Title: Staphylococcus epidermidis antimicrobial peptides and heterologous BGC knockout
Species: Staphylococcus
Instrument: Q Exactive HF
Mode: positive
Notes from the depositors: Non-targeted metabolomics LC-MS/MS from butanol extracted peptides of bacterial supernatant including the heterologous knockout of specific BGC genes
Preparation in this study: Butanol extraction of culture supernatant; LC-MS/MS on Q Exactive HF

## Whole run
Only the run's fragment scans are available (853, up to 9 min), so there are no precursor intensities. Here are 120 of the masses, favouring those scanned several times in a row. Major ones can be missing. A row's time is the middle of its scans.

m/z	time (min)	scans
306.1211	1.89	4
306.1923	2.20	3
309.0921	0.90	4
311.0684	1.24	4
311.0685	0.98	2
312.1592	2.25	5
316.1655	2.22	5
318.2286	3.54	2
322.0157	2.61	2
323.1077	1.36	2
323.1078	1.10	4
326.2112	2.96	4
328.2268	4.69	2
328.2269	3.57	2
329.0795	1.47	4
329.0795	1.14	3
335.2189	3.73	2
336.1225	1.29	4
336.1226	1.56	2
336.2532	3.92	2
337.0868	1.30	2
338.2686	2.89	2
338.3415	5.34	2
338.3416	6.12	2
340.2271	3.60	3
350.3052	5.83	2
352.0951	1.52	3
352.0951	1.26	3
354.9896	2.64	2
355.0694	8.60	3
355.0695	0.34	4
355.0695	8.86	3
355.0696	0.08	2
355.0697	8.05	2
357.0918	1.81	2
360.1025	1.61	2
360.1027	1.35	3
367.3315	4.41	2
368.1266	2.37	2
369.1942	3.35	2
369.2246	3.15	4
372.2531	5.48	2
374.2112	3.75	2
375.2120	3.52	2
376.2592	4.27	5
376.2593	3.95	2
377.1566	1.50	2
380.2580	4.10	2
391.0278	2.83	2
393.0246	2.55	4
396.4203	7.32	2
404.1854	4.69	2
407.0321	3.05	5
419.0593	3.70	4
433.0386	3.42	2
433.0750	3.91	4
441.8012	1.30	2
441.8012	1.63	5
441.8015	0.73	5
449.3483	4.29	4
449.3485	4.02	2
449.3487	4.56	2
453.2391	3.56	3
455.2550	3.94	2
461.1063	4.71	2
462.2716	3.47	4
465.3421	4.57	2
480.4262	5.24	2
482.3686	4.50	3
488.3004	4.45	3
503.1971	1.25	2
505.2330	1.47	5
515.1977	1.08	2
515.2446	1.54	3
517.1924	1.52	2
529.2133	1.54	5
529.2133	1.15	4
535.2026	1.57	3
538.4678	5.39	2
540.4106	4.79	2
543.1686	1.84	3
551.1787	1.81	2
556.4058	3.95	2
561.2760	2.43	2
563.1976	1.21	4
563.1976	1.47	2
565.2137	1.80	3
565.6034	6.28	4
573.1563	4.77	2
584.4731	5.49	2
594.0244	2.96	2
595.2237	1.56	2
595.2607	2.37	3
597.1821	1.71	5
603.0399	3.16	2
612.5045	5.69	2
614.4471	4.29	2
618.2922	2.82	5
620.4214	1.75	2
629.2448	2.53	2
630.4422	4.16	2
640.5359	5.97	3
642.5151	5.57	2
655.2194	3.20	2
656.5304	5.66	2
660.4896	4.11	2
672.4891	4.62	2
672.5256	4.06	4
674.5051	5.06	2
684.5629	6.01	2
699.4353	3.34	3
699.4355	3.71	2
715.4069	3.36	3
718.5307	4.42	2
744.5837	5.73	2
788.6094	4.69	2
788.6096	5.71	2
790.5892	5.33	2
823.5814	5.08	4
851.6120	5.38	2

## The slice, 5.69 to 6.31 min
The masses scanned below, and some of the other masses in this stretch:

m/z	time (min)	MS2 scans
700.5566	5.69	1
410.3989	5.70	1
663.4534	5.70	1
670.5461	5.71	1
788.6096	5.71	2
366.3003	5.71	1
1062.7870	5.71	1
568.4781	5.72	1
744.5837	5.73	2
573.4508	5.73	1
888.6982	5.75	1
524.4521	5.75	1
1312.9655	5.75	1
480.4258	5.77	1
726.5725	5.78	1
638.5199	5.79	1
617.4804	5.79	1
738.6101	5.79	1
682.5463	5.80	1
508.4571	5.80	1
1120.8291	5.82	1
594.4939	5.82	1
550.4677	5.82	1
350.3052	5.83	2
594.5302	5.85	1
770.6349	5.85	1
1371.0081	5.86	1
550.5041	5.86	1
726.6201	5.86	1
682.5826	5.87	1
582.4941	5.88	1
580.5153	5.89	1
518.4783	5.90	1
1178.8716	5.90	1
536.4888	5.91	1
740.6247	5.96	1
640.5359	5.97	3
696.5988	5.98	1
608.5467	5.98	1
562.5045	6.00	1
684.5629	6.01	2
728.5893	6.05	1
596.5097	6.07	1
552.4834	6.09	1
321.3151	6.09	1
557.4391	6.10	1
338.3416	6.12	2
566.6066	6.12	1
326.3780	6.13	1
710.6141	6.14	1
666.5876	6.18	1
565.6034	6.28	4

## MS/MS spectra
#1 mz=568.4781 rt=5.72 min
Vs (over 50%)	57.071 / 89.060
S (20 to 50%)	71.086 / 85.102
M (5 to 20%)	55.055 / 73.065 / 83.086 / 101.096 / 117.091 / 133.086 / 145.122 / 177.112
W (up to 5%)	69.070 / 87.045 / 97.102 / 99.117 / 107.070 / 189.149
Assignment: Tentatively CCCCCCCCCCCCOCCOCCOCCOCCOCCOCCOCCOCCCC or a related isomer (C30H62O8, [M+NH4]+).
Peak formulas, by exact mass:
  145.122 C8H17O2+
  117.091 C6H13O2+
  101.096 C6H13O+
  97.102 C7H13+
  85.102 C6H13+
  83.086 C6H11+
  73.065 C4H9O+
  71.086 C5H11+
  57.071 C4H9+
  55.055 C4H7+

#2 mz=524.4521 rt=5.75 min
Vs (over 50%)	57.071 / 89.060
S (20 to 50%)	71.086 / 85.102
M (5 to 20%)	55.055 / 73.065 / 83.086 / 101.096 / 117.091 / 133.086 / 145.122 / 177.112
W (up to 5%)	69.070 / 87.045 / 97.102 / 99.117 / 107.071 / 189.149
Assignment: Tentatively CCCCCCCCCCCCCCCCOCCOCCOCCOCCOCCOCCO or a related isomer (C28H58O7, [M+NH4]+). Class: Organooxygen compounds.
Peak formulas, by exact mass:
  145.122 C8H17O2+
  117.091 C6H13O2+
  101.096 C6H13O+
  85.102 C6H13+
  83.086 C6H11+
  73.065 C4H9O+
  71.086 C5H11+
  57.071 C4H9+
  55.055 C4H7+

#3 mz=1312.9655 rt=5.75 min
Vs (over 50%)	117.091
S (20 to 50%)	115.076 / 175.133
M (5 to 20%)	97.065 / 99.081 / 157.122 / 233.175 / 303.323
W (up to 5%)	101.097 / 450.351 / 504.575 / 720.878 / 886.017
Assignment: Tentatively CC(O)COC(C)COC(C)COC(C)COC(C)COC(C)COC(C)COC(C)COC(C)COC(C)COC(C)COC(C)COC(C)COC(C)COC(C)COC(C)COC(C)COC(C)COC(C)COC(C)COC(C)COC(C)CO (C66H134O23, [M+NH4]+).
Possible structures for C66H134O23 [M+NH4]+ (probability):
  CC(O)COC(C)COC(C)COC(C)COC(C)COC(C)COC(C)COC(C)COC(C)COC(C)COC(C)COC(C)COC(C)COC(C)COC(C)COC(C)COC(C)COC(C)COC(C)COC(C)COC(C)COC(C)CO 62%
  other 38%
Peak formulas, by exact mass:
  233.175 C12H25O4+
  175.133 C9H19O3+
  157.122 C9H17O2+
  117.091 C6H13O2+
  115.076 C6H11O2+
  99.081 C6H11O+
  97.065 C6H9O+

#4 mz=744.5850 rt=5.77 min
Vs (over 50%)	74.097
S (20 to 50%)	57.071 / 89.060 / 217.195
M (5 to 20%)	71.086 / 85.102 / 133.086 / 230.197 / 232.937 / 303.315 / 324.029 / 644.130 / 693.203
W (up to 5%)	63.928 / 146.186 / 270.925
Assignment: The ion is C38H82NO12+.
Peak formulas, by exact mass:
  217.195 C16H25+
  133.086 C6H13O3+
  89.060 C4H9O2+
  85.102 C6H13+
  71.086 C5H11+
  57.071 C4H9+

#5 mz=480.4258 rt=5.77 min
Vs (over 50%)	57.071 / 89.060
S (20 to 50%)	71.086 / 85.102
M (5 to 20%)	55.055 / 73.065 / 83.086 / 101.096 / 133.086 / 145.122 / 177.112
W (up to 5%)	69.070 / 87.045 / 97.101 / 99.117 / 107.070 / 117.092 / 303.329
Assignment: Tentatively CCCCCCCCCCCCOCCOCCOCCOCCOCCOCCCC or a related isomer (C26H54O6, [M+NH4]+). Class: Organooxygen compounds.
Peak formulas, by exact mass:
  145.122 C8H17O2+
  117.092 C6H13O2+
  101.096 C6H13O+
  85.102 C6H13+
  83.086 C6H11+
  73.065 C4H9O+
  71.086 C5H11+
  57.071 C4H9+
  55.055 C4H7+

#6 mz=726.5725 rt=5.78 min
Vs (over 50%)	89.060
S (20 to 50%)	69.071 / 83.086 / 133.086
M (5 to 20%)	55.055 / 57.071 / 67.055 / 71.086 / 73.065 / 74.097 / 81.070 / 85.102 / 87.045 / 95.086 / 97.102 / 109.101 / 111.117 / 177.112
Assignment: Tentatively CCCCCCCCC=CCCCCCCCCOCCOCCOCCOCCOCCOCCOCCOCCOCCOCCO or a related isomer (C38H76O11, [M+NH4]+).
Peak formulas, by exact mass:
  111.117 C8H15+
  109.101 C8H13+
  97.102 C7H13+
  95.086 C7H11+
  87.045 C4H7O2+
  85.102 C6H13+
  83.086 C6H11+
  81.070 C6H9+
  73.065 C4H9O+
  71.086 C5H11+
  69.071 C5H9+
  67.055 C5H7+
  57.071 C4H9+
  55.055 C4H7+

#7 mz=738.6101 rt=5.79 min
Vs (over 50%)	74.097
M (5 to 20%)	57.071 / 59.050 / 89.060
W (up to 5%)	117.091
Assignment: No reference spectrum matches. Formula candidates: C40H84NO10+ 0.13. By mass alone: 89.060 C4H9O2+, 74.097 C4H12N+.

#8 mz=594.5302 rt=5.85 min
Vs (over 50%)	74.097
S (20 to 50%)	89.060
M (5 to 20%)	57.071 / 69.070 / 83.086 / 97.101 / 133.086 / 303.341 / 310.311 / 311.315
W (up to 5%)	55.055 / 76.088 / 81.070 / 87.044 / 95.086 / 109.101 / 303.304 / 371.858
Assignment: Ion formula probably C33H72NO7+.
Peak formulas, by exact mass:
  310.311 C20H40NO+
  97.101 C7H13+
  95.086 C7H11+
  83.086 C6H11+
  69.070 C5H9+
  57.071 C4H9+

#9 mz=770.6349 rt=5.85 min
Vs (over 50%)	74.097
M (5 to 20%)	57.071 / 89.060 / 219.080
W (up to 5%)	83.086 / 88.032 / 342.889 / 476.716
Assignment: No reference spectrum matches. Formula: undetermined. By mass alone: 89.060 C4H9O2+, 74.097 C4H12N+.

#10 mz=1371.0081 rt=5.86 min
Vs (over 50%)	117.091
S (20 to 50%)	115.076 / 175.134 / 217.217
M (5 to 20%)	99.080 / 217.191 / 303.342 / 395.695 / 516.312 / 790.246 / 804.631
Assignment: Tentatively CC(O)COC(C)COC(C)COC(C)COC(C)COC(C)COC(C)COC(C)COC(C)COC(C)COC(C)COC(C)COC(C)COC(C)COC(C)COC(C)COC(C)COC(C)COC(C)COC(C)COC(C)COC(C)COC(C)CO (C69H140O24, [M+NH4]+).
Possible structures for C69H140O24 [M+NH4]+ (probability):
  CC(O)COC(C)COC(C)COC(C)COC(C)COC(C)COC(C)COC(C)COC(C)COC(C)COC(C)COC(C)COC(C)COC(C)COC(C)COC(C)COC(C)COC(C)COC(C)COC(C)COC(C)COC(C)COC(C)CO 62%
  other 38%
Peak formulas, by exact mass:
  516.312 C33H42NO4+
  217.217 C13H29O2+
  175.134 C9H19O3+
  117.091 C6H13O2+
  115.076 C6H11O2+
  99.080 C6H11O+

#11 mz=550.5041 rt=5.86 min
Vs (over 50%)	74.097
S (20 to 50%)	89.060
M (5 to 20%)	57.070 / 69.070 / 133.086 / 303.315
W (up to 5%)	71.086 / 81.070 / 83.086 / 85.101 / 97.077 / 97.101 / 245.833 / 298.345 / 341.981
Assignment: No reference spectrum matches. Formula: undetermined. By mass alone: 133.086 C6H13O3+, 89.060 C4H9O2+, 74.097 C4H12N+, 69.070 C5H9+, 57.070 C4H9+. Possible markers: 89.060 (polyethylene glycol unit).

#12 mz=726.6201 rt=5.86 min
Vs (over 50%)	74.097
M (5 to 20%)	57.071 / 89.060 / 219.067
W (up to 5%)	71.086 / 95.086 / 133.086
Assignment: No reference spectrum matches. Formula: undetermined. By mass alone: 89.060 C4H9O2+, 74.097 C4H12N+.

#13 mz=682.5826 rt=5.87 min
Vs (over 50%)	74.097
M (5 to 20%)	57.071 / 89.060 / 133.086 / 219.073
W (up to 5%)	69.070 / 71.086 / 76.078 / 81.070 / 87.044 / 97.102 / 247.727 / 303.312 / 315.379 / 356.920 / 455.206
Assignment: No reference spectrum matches. Formula: undetermined. By mass alone: 133.086 C6H13O3+, 89.060 C4H9O2+, 74.097 C4H12N+.

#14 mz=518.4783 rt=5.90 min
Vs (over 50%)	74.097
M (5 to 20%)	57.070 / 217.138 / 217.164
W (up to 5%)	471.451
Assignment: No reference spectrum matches. Formula candidates: C30H64NO5+ 0.31. By mass alone: 74.097 C4H12N+, 57.070 C4H9+.

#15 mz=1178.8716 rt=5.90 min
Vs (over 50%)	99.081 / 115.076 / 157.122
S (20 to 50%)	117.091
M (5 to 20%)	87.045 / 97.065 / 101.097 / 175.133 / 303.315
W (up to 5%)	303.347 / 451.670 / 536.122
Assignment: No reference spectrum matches. Formula: undetermined. By mass alone: 157.122 C9H17O2+, 117.091 C6H13O2+, 115.076 C6H11O2+, 101.097 C6H13O+, 99.081 C6H11O+, 97.065 C6H9O+, 87.045 C4H7O2+.

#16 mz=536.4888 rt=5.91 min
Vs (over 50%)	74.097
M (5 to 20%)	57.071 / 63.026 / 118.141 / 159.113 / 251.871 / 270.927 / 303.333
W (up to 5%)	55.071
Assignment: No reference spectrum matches. Formula: undetermined. By mass alone: 159.113 C7H15N2O2+, 74.097 C4H12N+.

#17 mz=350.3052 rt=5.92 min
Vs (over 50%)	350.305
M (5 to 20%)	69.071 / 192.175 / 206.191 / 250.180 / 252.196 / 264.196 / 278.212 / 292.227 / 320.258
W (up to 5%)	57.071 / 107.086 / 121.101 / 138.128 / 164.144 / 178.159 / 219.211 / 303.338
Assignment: Likely formula C22H39NO2 ([M+H]+, ion C22H40NO2+).
Peak formulas, by exact mass:
  350.305 precursor
  320.258 C20H34NO2+ (loss of C2H6)
  292.227 C18H30NO2+ (loss of C4H10)
  278.212 C17H28NO2+ (loss of C5H12)
  264.196 C16H26NO2+ (loss of C6H14)
  252.196 C15H26NO2+ (loss of C7H14)
  219.211 C16H27+
  206.191 C14H24N+
  192.175 C13H22N+
  178.159 C12H20N+
  164.144 C11H18N+
  138.128 C9H16N+
  121.101 C9H13+
  107.086 C8H11+
  69.071 C5H9+
  57.071 C4H9+

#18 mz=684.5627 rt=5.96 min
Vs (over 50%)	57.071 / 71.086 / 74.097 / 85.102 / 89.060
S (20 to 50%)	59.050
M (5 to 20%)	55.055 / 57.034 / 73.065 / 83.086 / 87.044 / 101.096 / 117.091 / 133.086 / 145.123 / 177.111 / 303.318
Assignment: The ion is C36H78NO10+.
Peak formulas, by exact mass:
  145.123 C8H17O2+
  117.091 C6H13O2+
  101.096 C6H13O+
  87.044 C4H7O2+
  85.102 C6H13+
  83.086 C6H11+
  73.065 C4H9O+
  71.086 C5H11+
  59.050 C3H7O+
  57.071 C4H9+
  57.034 C3H5O+
  55.055 C4H7+

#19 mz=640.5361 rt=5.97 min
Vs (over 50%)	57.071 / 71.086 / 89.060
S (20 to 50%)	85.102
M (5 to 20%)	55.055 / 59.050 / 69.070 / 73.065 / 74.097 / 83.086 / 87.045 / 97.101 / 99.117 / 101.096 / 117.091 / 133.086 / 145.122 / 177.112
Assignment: Tentatively CCCCCCCCCCCCCCCCCCOCCOCCOCCOCCOCCOCCOCCOCCO or a related isomer (C34H70O9, [M+NH4]+). Class: Organooxygen compounds.
Peak formulas, by exact mass:
  145.122 C8H17O2+
  117.091 C6H13O2+
  101.096 C6H13O+
  99.117 C7H15+
  97.101 C7H13+
  87.045 C4H7O2+
  85.102 C6H13+
  83.086 C6H11+
  73.065 C4H9O+
  71.086 C5H11+
  69.070 C5H9+
  59.050 C3H7O+
  57.071 C4H9+
  55.055 C4H7+

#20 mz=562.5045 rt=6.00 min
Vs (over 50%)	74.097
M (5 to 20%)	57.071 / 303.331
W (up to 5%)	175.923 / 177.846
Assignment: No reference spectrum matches. Formula candidates: C32H68NO6+ 0.38. By mass alone: 74.097 C4H12N+.

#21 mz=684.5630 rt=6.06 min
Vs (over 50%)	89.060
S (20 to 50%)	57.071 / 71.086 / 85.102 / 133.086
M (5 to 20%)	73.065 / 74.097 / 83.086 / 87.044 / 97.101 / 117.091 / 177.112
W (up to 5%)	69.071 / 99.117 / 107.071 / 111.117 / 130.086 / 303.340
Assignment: Tentatively CCCCCCCCCCCCCCCCCCOCCOCCOCCOCCOCCOCCOCCOCCOCCO or a related isomer (C36H74O10, [M+NH4]+).
Peak formulas, by exact mass:
  117.091 C6H13O2+
  97.101 C7H13+
  87.044 C4H7O2+
  85.102 C6H13+
  83.086 C6H11+
  73.065 C4H9O+
  71.086 C5H11+
  69.071 C5H9+
  57.071 C4H9+

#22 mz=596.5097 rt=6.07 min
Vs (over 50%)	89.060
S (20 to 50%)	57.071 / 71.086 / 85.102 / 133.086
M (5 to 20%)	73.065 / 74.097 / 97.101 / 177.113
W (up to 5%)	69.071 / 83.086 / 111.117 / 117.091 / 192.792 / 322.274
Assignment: Likely formula C32H66O8 ([M+NH4]+, ion C32H70NO8+). Class: Organooxygen compounds.
Possible structures for C32H66O8 [M+NH4]+ (probability):
  CCCCCCCCCCCCCCCCCCOCCOCCOCCOCCOCCOCCOCCO 49%
  other 51%
Peak formulas, by exact mass:
  97.101 C7H13+
  85.102 C6H13+
  83.086 C6H11+
  73.065 C4H9O+
  71.086 C5H11+
  57.071 C4H9+

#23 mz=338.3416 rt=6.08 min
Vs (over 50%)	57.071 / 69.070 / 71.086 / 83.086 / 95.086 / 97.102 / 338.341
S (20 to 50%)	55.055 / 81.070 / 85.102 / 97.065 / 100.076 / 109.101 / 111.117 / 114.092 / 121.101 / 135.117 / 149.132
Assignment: Likely formula C22H43NO ([M+H]+, ion C22H44NO+). Class: Fatty Acyls.
Peak formulas, by exact mass:
  338.341 precursor
  149.132 C11H17+
  135.117 C10H15+
  121.101 C9H13+
  114.092 C6H12NO+
  111.117 C8H15+
  109.101 C8H13+
  100.076 C5H10NO+
  97.102 C7H13+
  97.065 C6H9O+
  95.086 C7H11+
  85.102 C6H13+
  83.086 C6H11+
  81.070 C6H9+
  71.086 C5H11+
  69.070 C5H9+
  57.071 C4H9+
  55.055 C4H7+

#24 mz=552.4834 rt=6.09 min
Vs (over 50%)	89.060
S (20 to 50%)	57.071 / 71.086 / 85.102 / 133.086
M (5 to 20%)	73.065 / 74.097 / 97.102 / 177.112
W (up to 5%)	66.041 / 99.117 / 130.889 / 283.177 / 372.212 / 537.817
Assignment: Tentatively CCCCCCCCCCCCCCCCCCOCCOCCOCCOCCOCCOCCO or a related isomer (C30H62O7, [M+NH4]+). Class: Organooxygen compounds.
Peak formulas, by exact mass:
  99.117 C7H15+
  97.102 C7H13+
  85.102 C6H13+
  73.065 C4H9O+
  71.086 C5H11+
  57.071 C4H9+

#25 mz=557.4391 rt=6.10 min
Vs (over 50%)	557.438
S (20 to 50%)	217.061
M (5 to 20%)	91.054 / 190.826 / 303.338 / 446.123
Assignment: Appears at about the same time as scan 24, and the two masses fit one molecule, C30H62O7, as [M+NH4]+ there and [M+Na]+ here. That would make the ion C30H62NaO7+.

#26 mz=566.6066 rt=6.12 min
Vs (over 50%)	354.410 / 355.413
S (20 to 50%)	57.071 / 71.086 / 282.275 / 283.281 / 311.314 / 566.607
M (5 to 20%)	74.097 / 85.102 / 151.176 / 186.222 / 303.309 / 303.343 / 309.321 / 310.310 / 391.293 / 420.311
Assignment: Ion formula probably C37H77N2O+. The selected precursor is its M+1 isotope peak.

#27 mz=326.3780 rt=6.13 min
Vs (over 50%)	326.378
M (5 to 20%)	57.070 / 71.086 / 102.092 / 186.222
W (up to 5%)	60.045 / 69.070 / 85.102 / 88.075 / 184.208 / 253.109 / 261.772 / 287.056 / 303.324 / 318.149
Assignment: The ion is C22H48N+. Class: Organonitrogen compounds.
Peak formulas, by exact mass:
  326.378 precursor
  186.222 C12H28N+
  85.102 C6H13+
  71.086 C5H11+
  69.070 C5H9+
  57.070 C4H9+

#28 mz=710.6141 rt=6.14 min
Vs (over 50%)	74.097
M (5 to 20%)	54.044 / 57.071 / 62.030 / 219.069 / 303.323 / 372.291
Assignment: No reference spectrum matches. Formula: undetermined. By mass alone: 74.097 C4H12N+, 57.071 C4H9+.

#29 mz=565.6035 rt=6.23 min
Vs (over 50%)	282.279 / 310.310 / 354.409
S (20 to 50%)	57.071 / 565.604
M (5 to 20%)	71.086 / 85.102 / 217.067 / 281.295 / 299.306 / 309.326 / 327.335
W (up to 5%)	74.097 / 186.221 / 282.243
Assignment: Likely formula C37H76N2O ([M+H]+, ion C37H77N2O+).
Peak formulas, by exact mass:
  565.604 precursor
  354.409 C24H52N+
  310.310 C20H40NO+
  299.306 C18H39N2O+
  282.279 C18H36NO+
  85.102 C6H13+
  71.086 C5H11+
  57.071 C4H9+

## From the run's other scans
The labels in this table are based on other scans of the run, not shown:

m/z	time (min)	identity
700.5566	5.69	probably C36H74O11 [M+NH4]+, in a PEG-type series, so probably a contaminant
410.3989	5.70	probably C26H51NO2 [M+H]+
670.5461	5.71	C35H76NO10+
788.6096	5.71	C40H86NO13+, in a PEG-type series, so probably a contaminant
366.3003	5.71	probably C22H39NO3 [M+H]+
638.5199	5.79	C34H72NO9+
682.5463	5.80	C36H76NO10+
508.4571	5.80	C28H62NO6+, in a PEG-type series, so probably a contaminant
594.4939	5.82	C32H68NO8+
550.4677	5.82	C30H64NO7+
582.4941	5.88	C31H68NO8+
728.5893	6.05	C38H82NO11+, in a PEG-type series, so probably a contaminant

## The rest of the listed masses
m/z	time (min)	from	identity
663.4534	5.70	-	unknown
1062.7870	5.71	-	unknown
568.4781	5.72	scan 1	tentatively CCCCCCCCCCCCOCCOCCOCCOCCOCCOCCOCCOCCCC or an isomer, C30H62O8 [M+NH4]+, usually a lab contaminant
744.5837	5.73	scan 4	C38H82NO12+, in a PEG-type series, so probably a contaminant
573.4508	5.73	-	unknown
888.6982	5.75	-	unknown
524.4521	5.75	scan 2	tentatively CCCCCCCCCCCCCCCCOCCOCCOCCOCCOCCOCCO or an isomer, C28H58O7 [M+NH4]+, usually a lab contaminant
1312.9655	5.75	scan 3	tentatively CC(O)COC(C)COC(C)COC(C)COC(C)COC(C)COC(C)COC(C)COC(C)COC(C)COC(C)COC(C)COC(C)COC(C)COC(C)COC(C)COC(C)COC(C)COC(C)COC(C)COC(C)COC(C)CO, C66H134O23 [M+NH4]+, usually a lab contaminant
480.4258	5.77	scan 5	tentatively CCCCCCCCCCCCOCCOCCOCCOCCOCCOCCCC or an isomer, C26H54O6 [M+NH4]+, usually a lab contaminant
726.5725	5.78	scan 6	tentatively CCCCCCCCC=CCCCCCCCCOCCOCCOCCOCCOCCOCCOCCOCCOCCOCCO or an isomer, C38H76O11 [M+NH4]+, usually a lab contaminant
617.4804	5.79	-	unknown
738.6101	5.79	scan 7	unknown
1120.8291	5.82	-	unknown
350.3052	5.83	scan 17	probably C22H39NO2 [M+H]+
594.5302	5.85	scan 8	tentatively C33H72NO7+
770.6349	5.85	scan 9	unknown
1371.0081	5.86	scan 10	tentatively CC(O)COC(C)COC(C)COC(C)COC(C)COC(C)COC(C)COC(C)COC(C)COC(C)COC(C)COC(C)COC(C)COC(C)COC(C)COC(C)COC(C)COC(C)COC(C)COC(C)COC(C)COC(C)COC(C)CO, C69H140O24 [M+NH4]+, usually a lab contaminant
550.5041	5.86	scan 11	unknown
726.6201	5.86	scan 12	unknown
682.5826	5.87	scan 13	unknown
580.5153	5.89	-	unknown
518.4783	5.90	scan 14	unknown
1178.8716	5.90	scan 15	unknown
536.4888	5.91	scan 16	unknown
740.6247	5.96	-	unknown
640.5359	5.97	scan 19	tentatively CCCCCCCCCCCCCCCCCCOCCOCCOCCOCCOCCOCCOCCOCCO or an isomer, C34H70O9 [M+NH4]+, usually a lab contaminant
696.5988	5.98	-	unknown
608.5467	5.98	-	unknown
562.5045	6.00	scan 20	unknown
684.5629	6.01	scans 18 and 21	tentatively CCCCCCCCCCCCCCCCCCOCCOCCOCCOCCOCCOCCOCCOCCOCCO or an isomer, C36H74O10 [M+NH4]+, usually a lab contaminant
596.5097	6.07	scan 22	probably C32H66O8 [M+NH4]+, in a PEG-type series, so probably a contaminant
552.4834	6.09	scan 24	tentatively CCCCCCCCCCCCCCCCCCOCCOCCOCCOCCOCCOCCO or an isomer, C30H62O7 [M+NH4]+, usually a lab contaminant
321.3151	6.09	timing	probably [M+H-NH3]+ of the molecule that gives 338.3416 (C22H43NO)
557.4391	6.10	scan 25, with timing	probably [M+Na]+ of the molecule that gives 552.4834 (tentatively CCCCCCCCCCCCCCCCCCOCCOCCOCCOCCOCCOCCO or an isomer), usually a lab contaminant
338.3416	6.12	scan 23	probably C22H43NO [M+H]+
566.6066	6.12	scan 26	perhaps an isotope peak of C37H77N2O+
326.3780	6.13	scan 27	C22H48N+
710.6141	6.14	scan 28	unknown
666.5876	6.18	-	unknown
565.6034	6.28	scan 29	probably C37H76N2O [M+H]+

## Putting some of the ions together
- At 6.09 min, 2 masses probably come from one molecule, tentatively CCCCCCCCCCCCCCCCCCOCCOCCOCCOCCOCCOCCO or an isomer (C30H62O7), usually a lab contaminant: 552.4834 [M+NH4]+ and 557.4391 [M+Na]+.
- At 6.12 min, 2 masses probably come from one molecule, C22H43NO: 338.3416 [M+H]+ and 321.3151 [M+H-NH3]+.